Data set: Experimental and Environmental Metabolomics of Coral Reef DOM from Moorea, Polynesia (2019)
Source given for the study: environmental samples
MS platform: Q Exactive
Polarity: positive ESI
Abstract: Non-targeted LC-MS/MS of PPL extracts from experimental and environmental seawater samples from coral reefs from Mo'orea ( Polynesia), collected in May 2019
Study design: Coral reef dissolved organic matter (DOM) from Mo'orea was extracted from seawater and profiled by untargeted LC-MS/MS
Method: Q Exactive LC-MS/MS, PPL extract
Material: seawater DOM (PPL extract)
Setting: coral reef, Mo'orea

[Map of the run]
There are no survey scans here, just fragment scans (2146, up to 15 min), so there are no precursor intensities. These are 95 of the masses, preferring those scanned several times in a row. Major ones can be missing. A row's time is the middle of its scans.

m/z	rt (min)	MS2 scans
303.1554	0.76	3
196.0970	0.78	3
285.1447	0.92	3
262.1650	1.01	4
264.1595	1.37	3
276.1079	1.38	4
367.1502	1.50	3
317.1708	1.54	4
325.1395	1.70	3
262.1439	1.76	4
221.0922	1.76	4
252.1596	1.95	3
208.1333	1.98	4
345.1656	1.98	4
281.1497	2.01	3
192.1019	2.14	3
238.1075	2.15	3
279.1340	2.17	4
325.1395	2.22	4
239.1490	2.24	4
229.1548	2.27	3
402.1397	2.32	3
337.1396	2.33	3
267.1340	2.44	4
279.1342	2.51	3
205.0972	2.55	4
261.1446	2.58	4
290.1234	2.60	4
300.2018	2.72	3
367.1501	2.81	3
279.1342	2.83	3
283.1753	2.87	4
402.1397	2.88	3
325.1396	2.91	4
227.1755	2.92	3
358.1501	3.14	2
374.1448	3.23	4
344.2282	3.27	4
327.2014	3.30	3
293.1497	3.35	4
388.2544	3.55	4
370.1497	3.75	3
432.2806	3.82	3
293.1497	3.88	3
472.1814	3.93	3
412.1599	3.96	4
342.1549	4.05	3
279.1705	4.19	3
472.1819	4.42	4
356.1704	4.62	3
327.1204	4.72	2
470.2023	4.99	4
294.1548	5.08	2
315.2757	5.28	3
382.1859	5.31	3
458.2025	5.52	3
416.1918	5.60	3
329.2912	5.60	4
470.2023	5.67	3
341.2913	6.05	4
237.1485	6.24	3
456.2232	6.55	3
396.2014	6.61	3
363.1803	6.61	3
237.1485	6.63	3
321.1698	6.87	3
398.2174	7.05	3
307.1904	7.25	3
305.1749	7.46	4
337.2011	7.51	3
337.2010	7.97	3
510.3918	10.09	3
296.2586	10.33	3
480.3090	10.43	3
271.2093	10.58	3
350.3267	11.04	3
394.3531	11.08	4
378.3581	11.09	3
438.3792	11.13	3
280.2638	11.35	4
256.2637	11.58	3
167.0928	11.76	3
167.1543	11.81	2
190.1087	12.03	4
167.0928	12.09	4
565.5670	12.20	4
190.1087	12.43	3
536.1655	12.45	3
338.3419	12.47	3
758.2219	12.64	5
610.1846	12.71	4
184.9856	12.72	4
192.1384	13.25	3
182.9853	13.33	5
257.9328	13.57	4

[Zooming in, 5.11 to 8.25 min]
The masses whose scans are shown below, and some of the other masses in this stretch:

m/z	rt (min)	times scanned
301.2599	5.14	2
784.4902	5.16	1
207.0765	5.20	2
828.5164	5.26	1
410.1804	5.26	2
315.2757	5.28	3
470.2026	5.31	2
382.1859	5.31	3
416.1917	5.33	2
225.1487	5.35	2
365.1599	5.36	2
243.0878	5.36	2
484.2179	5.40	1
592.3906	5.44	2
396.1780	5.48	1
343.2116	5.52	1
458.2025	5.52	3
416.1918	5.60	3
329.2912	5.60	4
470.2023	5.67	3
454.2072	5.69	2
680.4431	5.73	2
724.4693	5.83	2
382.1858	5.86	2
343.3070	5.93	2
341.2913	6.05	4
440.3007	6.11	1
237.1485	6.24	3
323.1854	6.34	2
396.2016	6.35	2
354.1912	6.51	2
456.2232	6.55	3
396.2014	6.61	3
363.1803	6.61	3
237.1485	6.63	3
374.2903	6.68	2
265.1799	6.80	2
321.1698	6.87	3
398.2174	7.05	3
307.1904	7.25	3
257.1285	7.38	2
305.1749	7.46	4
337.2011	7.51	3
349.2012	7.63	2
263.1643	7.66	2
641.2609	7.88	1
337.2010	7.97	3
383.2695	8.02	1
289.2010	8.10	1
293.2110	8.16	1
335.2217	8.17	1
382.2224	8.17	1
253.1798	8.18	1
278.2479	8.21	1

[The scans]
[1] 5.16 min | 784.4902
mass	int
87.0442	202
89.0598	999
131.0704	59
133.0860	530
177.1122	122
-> [M+NH4]+ of C34H70O18, probably HO-PEG17-OH, OCCOCCOCCOCCOCCOCCOCCOCCOCCOCCOCCOCCOCCOCCOCCOCCOCCO. Estimated probability 0.87. Likely class: Organooxygen compounds.
Peak formulas, by exact mass: 87.0442: C4H7O2+; 89.0598: C4H9O2+ (*CCOCCO); 131.0704: C6H11O3+; 133.0860: C6H13O3+ (*CCOCCOCCO); 177.1122: C8H17O4+ (*CCOCCOCCOCCO)
Possible structures for C34H70O18 [M+NH4]+ (probability): HO-PEG17-OH, OCCOCCOCCOCCOCCOCCOCCOCCOCCOCCOCCOCCOCCOCCOCCOCCOCCO, p=0.87; other, p=0.13

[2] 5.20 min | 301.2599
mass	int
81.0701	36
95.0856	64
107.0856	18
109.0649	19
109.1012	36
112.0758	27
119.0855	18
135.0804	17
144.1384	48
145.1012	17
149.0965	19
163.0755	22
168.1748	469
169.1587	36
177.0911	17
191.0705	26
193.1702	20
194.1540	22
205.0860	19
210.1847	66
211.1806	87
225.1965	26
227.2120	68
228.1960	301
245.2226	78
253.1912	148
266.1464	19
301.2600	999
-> Formula candidates: C15H33N4O2+ 0.24. By mass alone: 168.1748 C11H22N+, 144.1384 C8H18NO+, 112.0758 C6H10NO+, 109.1012 C8H13+, 95.0856 C7H11+, 81.0701 C6H9+.

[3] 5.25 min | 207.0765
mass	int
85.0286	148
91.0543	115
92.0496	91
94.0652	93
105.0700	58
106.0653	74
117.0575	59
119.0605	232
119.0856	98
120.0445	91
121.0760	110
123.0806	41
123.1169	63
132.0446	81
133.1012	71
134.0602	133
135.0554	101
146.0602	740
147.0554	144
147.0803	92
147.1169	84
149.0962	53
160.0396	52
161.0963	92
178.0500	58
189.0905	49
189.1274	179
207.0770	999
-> Ion C10H11N2O3+, likely [M+H]+ of C10H10N2O3; structure open. Estimated probability 0.86.
Peak formulas, by exact mass: 85.0286: C4H5O2+; 91.0543: C7H7+; 92.0496: C6H6N+; 94.0652: C6H8N+; 105.0700: C8H9+; 106.0653: C7H8N+; 119.0605: C7H7N2+ (C3H4O3 lost); 119.0856: C9H11+ (CN2O3 lost); 120.0445: C7H6NO+ (C3H5NO2 lost); 121.0760: C7H9N2+ (C3H2O3 lost); 123.0806: C8H11O+ (C2N2O2 lost); 132.0446: C8H6NO+ (C2H5NO2 lost); 134.0602: C8H8NO+ (C2H3NO2 lost); 135.0554: C7H7N2O+ (C3H4O2 lost); 146.0602: C9H8NO+ (CH3NO2 lost); 147.0554: C8H7N2O+ (C2H4O2 lost); 160.0396: C9H6NO2+ (CH5NO lost); 178.0500: C9H8NO3+ (CH3N lost); 207.0770: C10H11N2O3+ (precursor)

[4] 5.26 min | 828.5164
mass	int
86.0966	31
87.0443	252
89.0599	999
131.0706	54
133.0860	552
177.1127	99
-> [M+NH4]+ of C36H74O19, probably OCCOCCOCCOCCOCCOCCOCCOCCOCCOCCOCCOCCOCCOCCOCCOCCOCCOCCO. Estimated probability 0.70. Likely class: Organooxygen compounds.
Peak formulas, by exact mass: 87.0443: C4H7O2+; 89.0599: C4H9O2+ (*CCOCCO); 131.0706: C6H11O3+; 133.0860: C6H13O3+ (*CCOCCOCCO); 177.1127: C8H17O4+ (*CCOCCOCCOCCO)
Possible structures for C36H74O19 [M+NH4]+ (probability): OCCOCCOCCOCCOCCOCCOCCOCCOCCOCCOCCOCCOCCOCCOCCOCCOCCOCCO, p=0.70; other, p=0.30

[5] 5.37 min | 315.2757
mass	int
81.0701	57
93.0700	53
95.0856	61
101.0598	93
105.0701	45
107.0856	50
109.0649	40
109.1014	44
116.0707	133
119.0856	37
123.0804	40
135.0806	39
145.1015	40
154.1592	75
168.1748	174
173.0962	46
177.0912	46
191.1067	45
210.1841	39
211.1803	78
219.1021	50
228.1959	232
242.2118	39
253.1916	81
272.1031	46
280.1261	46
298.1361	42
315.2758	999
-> Formula candidates: C16H35N4O2+ 0.21. By mass alone: 168.1748 C11H22N+, 154.1592 C10H20N+, 116.0707 C5H10NO2+, 109.1014 C8H13+, 109.0649 C7H9O+, 107.0856 C8H11+, 105.0701 C8H9+, 101.0598 C5H9O2+, 95.0856 C7H11+, 93.0700 C7H9+, 81.0701 C6H9+.

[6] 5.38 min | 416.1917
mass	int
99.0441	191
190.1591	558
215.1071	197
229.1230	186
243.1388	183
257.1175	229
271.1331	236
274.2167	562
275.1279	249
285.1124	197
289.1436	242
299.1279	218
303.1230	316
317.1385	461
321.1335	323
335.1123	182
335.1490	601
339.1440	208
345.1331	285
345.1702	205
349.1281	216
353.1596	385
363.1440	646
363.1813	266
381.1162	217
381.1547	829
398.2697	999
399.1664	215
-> Composition C19H30NO9+; not identified further. Estimated probability 0.99.
Peak formulas, by exact mass: 99.0441: C5H7O2+; 190.1591: C13H20N+; 215.1071: C14H15O2+; 243.1388: C16H19O2+; 257.1175: C16H17O3+; 271.1331: C17H19O3+; 275.1279: C16H19O4+; 285.1124: C17H17O4+; 289.1436: C17H21O4+; 299.1279: C18H19O4+; 303.1230: C17H19O5+; 317.1385: C18H21O5+; 321.1335: C17H21O6+; 335.1123: C17H19O7+; 335.1490: C18H23O6+; 339.1440: C17H23O7+ (C2H7NO2 lost); 345.1331: C19H21O6+; 349.1281: C18H21O7+; 353.1596: C18H25O7+ (CH5NO2 lost); 363.1440: C19H23O7+ (2 H2O + NH3 lost); 381.1547: C19H25O8+ (H2O + NH3 lost); 399.1664: C19H27O9+ (NH3 lost)

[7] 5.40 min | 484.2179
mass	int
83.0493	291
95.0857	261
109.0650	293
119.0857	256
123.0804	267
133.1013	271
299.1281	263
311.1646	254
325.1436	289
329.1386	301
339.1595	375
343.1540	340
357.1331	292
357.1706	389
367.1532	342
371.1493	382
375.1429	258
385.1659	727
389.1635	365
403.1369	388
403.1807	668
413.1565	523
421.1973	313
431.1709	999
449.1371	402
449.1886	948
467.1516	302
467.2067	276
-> Ion C23H34NO10+, likely [M+NH4]+ of C23H30O10; structure open. Estimated probability 0.88.
Peak formulas, by exact mass: 83.0493: C5H7O+; 95.0857: C7H11+; 109.0650: C7H9O+; 119.0857: C9H11+; 123.0804: C8H11O+; 133.1013: C10H13+; 311.1646: C20H23O3+; 325.1436: C20H21O4+; 339.1595: C21H23O4+; 343.1540: C20H23O5+; 357.1331: C20H21O6+; 357.1706: C21H25O5+; 367.1532: C22H23O5+; 371.1493: C21H23O6+; 385.1659: C22H25O6+; 431.1709: C23H27O8+ (2 H2O + NH3 lost)

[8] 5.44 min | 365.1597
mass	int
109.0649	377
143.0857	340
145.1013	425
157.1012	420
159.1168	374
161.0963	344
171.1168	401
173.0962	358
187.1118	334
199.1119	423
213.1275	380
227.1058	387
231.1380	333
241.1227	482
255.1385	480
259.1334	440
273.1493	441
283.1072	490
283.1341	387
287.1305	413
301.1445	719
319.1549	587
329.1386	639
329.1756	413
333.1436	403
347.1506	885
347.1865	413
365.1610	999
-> Ion C19H25O7+, likely [M+H]+ of C19H24O7; structure open. Estimated probability 0.92.
Peak formulas, by exact mass: 109.0649: C7H9O+; 143.0857: C11H11+; 145.1013: C11H13+; 157.1012: C12H13+; 159.1168: C12H15+; 161.0963: C11H13O+; 171.1168: C13H15+; 173.0962: C12H13O+; 187.1118: C13H15O+; 199.1119: C14H15O+; 213.1275: C15H17O+; 227.1058: C15H15O2+; 231.1380: C15H19O2+; 241.1227: C16H17O2+; 255.1385: C17H19O2+; 259.1334: C16H19O3+; 273.1493: C17H21O3+ (C2H4O4 lost); 301.1445: C18H21O4+ (CH2O2 + H2O lost); 319.1549: C18H23O5+ (CH2O2 lost); 329.1386: C19H21O5+ (2 H2O lost); 365.1610: C19H25O7+ (precursor)

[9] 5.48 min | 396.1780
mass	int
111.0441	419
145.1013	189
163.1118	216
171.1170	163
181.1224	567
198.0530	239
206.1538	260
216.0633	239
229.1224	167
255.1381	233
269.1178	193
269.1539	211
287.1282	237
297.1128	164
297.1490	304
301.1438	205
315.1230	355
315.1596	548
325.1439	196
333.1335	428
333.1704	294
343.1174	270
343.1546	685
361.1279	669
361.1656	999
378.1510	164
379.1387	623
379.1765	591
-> Formula candidates: C16H31NO8P+ 0.34; C21H27NNaO5+ 0.14. By mass alone: 171.1170 C13H15+, 163.1118 C11H15O+, 145.1013 C11H13+, 111.0441 C6H7O2+.

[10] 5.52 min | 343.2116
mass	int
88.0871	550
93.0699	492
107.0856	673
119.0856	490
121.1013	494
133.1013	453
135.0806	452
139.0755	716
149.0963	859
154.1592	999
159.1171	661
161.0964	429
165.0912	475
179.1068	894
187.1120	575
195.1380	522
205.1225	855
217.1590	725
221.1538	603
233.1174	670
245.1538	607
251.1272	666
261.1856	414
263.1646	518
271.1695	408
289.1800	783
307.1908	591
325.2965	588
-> Ion C18H31O6+, likely [M+H]+ of C18H30O6; structure open. Estimated probability 0.89.
Peak formulas, by exact mass: 93.0699: C7H9+; 107.0856: C8H11+; 119.0856: C9H11+; 121.1013: C9H13+; 133.1013: C10H13+; 135.0806: C9H11O+; 139.0755: C8H11O2+; 149.0963: C10H13O+; 159.1171: C12H15+; 161.0964: C11H13O+; 165.0912: C10H13O2+; 179.1068: C11H15O2+; 187.1120: C13H15O+; 195.1380: C12H19O2+; 217.1590: C15H21O+; 221.1538: C14H21O2+; 245.1538: C16H21O2+; 261.1856: C17H25O2+; 263.1646: C16H23O3+; 271.1695: C18H23O2+; 289.1800: C18H25O3+ (3 H2O lost); 307.1908: C18H27O4+ (2 H2O lost)

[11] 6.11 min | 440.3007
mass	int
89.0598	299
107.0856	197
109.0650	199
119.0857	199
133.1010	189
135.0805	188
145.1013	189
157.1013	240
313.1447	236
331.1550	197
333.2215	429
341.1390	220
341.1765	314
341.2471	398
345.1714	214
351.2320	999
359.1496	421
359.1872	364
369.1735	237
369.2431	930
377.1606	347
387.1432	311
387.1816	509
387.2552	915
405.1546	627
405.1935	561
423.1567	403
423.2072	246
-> Ion C24H42NO6+, likely [M+NH4]+ of C24H38O6; structure open. Much of the strong signal is not assigned to this ion.

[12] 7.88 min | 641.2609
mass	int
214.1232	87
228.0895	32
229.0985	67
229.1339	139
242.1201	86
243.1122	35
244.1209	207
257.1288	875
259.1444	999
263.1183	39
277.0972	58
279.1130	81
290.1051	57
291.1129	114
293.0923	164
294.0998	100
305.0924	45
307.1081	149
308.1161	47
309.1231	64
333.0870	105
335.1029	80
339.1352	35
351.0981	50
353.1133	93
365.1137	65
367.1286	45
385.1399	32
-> Formula candidates: C35H37N4O8+ 0.15.

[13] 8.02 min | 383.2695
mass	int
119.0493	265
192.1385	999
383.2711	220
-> Composition C24H35N2O2+; not identified further. Estimated probability 0.99. Likely class: Benzene and substituted derivatives.
Peak formulas, by exact mass: 119.0493: C8H7O+; 192.1385: C12H18NO+; 383.2711: C24H35N2O2+ (precursor)

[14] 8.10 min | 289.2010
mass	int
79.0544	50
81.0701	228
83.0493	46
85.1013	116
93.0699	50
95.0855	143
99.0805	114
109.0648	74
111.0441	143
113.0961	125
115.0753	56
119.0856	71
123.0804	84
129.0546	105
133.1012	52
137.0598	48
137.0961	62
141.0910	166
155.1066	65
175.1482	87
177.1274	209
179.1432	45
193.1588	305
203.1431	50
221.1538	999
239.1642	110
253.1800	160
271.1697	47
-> Ion C15H29O5+, likely [M+H]+ of C15H28O5; structure open. Estimated probability 0.99.
Peak formulas, by exact mass: 79.0544: C6H7+; 81.0701: C6H9+; 83.0493: C5H7O+; 85.1013: C6H13+; 93.0699: C7H9+; 95.0855: C7H11+; 99.0805: C6H11O+; 109.0648: C7H9O+; 111.0441: C6H7O2+; 113.0961: C7H13O+; 115.0753: C6H11O2+; 119.0856: C9H11+; 123.0804: C8H11O+; 129.0546: C6H9O3+; 133.1012: C10H13+; 137.0598: C8H9O2+; 137.0961: C9H13O+; 141.0910: C8H13O2+; 155.1066: C9H15O2+; 175.1482: C13H19+; 177.1274: C12H17O+; 179.1432: C12H19O+; 193.1588: C13H21O+; 203.1431: C14H19O+; 221.1538: C14H21O2+; 239.1642: C14H23O3+; 253.1800: C15H25O3+ (2 H2O lost)

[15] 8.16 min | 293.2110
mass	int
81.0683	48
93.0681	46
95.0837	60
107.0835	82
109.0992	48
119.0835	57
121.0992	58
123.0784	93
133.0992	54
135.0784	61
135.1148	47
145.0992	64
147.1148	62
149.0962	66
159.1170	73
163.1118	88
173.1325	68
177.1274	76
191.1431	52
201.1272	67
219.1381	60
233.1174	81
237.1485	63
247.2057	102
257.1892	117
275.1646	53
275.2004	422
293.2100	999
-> Composition C18H29O3+; not identified further. Estimated probability 1.00.
Peak formulas, by exact mass: 149.0962: C10H13O+; 159.1170: C12H15+; 163.1118: C11H15O+; 173.1325: C13H17+; 177.1274: C12H17O+; 191.1431: C13H19O+; 219.1381: C14H19O2+ (C4H10O lost); 237.1485: C14H21O3+ (C4H8 lost); 247.2057: C17H27O+ (CH2O2 lost); 257.1892: C18H25O+ (2 H2O lost); 275.2004: C18H27O2+ (H2O lost); 293.2100: C18H29O3+ (precursor)

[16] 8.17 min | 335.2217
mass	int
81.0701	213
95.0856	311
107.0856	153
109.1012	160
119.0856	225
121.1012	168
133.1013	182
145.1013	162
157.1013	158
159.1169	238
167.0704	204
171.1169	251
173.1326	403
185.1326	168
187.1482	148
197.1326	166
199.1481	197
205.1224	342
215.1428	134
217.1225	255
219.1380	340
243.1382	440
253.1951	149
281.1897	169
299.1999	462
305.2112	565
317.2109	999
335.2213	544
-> Ion C20H31O4+, likely [M+H]+ of C20H30O4; structure open. Estimated probability 0.83.
Peak formulas, by exact mass: 81.0701: C6H9+; 95.0856: C7H11+; 107.0856: C8H11+; 109.1012: C8H13+; 119.0856: C9H11+; 121.1012: C9H13+; 133.1013: C10H13+; 145.1013: C11H13+; 157.1013: C12H13+; 159.1169: C12H15+; 167.0704: C9H11O3+; 171.1169: C13H15+; 173.1326: C13H17+; 185.1326: C14H17+; 187.1482: C14H19+; 199.1481: C15H19+; 205.1224: C13H17O2+; 215.1428: C15H19O+; 217.1225: C14H17O2+; 219.1380: C14H19O2+; 253.1951: C19H25+; 281.1897: C20H25O+ (3 H2O lost); 299.1999: C20H27O2+ (2 H2O lost); 305.2112: C19H29O3+ (CH2O lost); 317.2109: C20H29O3+ (H2O lost); 335.2213: C20H31O4+ (precursor)

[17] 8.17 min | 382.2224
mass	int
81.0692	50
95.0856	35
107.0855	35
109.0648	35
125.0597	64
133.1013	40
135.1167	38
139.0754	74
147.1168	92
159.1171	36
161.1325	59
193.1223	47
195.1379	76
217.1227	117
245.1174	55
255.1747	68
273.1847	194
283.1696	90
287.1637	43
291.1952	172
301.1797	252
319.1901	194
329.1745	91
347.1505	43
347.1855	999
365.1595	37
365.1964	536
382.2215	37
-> Ion C20H32NO6+, likely [M+NH4]+ of C20H28O6; structure open. Estimated probability 0.99.
Peak formulas, by exact mass: 81.0692: C6H9+; 125.0597: C7H9O2+; 133.1013: C10H13+; 139.0754: C8H11O2+; 147.1168: C11H15+; 161.1325: C12H17+; 193.1223: C12H17O2+; 195.1379: C12H19O2+; 217.1227: C14H17O2+; 255.1747: C18H23O+; 273.1847: C18H25O2+; 283.1696: C19H23O2+; 287.1637: C18H23O3+; 291.1952: C18H27O3+ (C2H5NO3 lost); 301.1797: C19H25O3+; 319.1901: C19H27O4+ (CH5NO2 lost); 329.1745: C20H25O4+ (2 H2O + NH3 lost); 347.1855: C20H27O5+ (H2O + NH3 lost); 365.1964: C20H29O6+ (NH3 lost); 382.2215: C20H32NO6+ (precursor)

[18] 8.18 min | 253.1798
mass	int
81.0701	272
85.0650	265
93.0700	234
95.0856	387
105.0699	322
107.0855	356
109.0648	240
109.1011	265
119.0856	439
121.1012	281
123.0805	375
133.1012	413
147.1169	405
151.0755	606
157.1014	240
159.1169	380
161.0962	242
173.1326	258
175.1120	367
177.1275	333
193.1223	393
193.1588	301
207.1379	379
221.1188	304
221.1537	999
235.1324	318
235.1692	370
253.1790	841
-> Appears at about the same time as scan 14, and together they fit one molecule, C15H28O5, as [M+H]+ there and [M+H-2H2O]+ here. That would make the ion C15H25O3+.
Peak formulas, by exact mass: 81.0701: C6H9+; 85.0650: C5H9O+; 93.0700: C7H9+; 95.0856: C7H11+; 105.0699: C8H9+; 107.0855: C8H11+; 109.0648: C7H9O+; 109.1011: C8H13+; 119.0856: C9H11+; 121.1012: C9H13+; 123.0805: C8H11O+; 133.1012: C10H13+; 147.1169: C11H15+; 151.0755: C9H11O2+; 157.1014: C12H13+; 159.1169: C12H15+; 173.1326: C13H17+; 175.1120: C12H15O+; 177.1275: C12H17O+ (C3H8O2 lost); 193.1223: C12H17O2+ (C3H8O lost); 193.1588: C13H21O+ (C2H4O2 lost); 207.1379: C13H19O2+ (C2H6O lost); 221.1537: C14H21O2+ (CH4O lost); 235.1692: C15H23O2+ (H2O lost); 253.1790: C15H25O3+ (precursor)

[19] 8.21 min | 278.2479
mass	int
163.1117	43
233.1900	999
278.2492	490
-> Composition C18H32NO+; not identified further. Estimated probability 1.00. Likely class: Benzene and substituted derivatives.
Peak formulas, by exact mass: 163.1117: C11H15O+; 233.1900: C16H25O+ (C2H7N lost); 278.2492: C18H32NO+ (precursor)

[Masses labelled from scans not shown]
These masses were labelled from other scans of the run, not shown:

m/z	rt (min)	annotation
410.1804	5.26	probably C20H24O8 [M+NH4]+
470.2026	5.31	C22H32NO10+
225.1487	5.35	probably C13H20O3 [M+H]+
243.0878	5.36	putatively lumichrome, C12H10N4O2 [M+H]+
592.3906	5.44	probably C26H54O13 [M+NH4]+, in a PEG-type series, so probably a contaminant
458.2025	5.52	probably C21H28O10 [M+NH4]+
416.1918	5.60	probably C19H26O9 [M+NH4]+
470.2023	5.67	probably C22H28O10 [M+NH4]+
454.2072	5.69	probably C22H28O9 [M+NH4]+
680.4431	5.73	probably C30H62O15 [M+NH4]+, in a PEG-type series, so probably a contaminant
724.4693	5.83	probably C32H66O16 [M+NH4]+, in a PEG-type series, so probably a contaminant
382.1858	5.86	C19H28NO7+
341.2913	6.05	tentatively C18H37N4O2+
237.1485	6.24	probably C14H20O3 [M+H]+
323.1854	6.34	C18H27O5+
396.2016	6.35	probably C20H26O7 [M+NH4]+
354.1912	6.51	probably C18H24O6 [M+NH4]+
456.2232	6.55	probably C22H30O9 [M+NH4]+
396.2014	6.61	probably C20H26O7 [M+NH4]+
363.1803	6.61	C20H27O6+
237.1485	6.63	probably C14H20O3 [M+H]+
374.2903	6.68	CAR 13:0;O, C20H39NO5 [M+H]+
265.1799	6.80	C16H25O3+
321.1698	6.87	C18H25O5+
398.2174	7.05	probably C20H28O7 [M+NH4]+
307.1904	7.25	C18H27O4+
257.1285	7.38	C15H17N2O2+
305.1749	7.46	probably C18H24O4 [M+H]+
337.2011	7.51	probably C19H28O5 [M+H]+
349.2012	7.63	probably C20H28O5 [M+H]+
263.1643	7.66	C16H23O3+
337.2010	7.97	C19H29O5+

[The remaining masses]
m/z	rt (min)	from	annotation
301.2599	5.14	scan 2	unknown
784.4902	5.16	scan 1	likely HO-PEG17-OH, C34H70O18 [M+NH4]+, usually a lab contaminant
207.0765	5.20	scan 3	probably C10H10N2O3 [M+H]+
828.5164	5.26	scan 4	likely OCCOCCOCCOCCOCCOCCOCCOCCOCCOCCOCCOCCOCCOCCOCCOCCOCCOCCO, C36H74O19 [M+NH4]+, usually a lab contaminant
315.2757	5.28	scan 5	unknown
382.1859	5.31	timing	probably [M+NH4]+ of the molecule that gives 365.1599 (C19H24O7)
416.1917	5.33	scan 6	C19H30NO9+
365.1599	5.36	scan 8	probably C19H24O7 [M+H]+
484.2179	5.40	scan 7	probably C23H30O10 [M+NH4]+
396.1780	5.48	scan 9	unknown
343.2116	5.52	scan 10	probably C18H30O6 [M+H]+
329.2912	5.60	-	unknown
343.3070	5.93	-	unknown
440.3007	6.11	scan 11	probably C24H38O6 [M+NH4]+ (the spectrum may be mixed)
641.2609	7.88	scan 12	unknown
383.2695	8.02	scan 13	C24H35N2O2+
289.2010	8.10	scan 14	probably C15H28O5 [M+H]+
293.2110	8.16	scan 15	C18H29O3+
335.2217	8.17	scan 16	probably C20H30O4 [M+H]+
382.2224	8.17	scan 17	probably C20H28O6 [M+NH4]+
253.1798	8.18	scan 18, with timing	probably [M+H-2H2O]+ of the molecule that gives 289.2010 (C15H28O5)
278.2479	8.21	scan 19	C18H32NO+

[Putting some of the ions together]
- At 5.36 min, 2 masses probably come from one molecule, C19H24O7: 365.1599 [M+H]+ and 382.1859 [M+NH4]+.
- At 8.10 min, 2 masses probably come from one molecule, C15H28O5: 289.2010 [M+H]+ and 253.1798 [M+H-2H2O]+.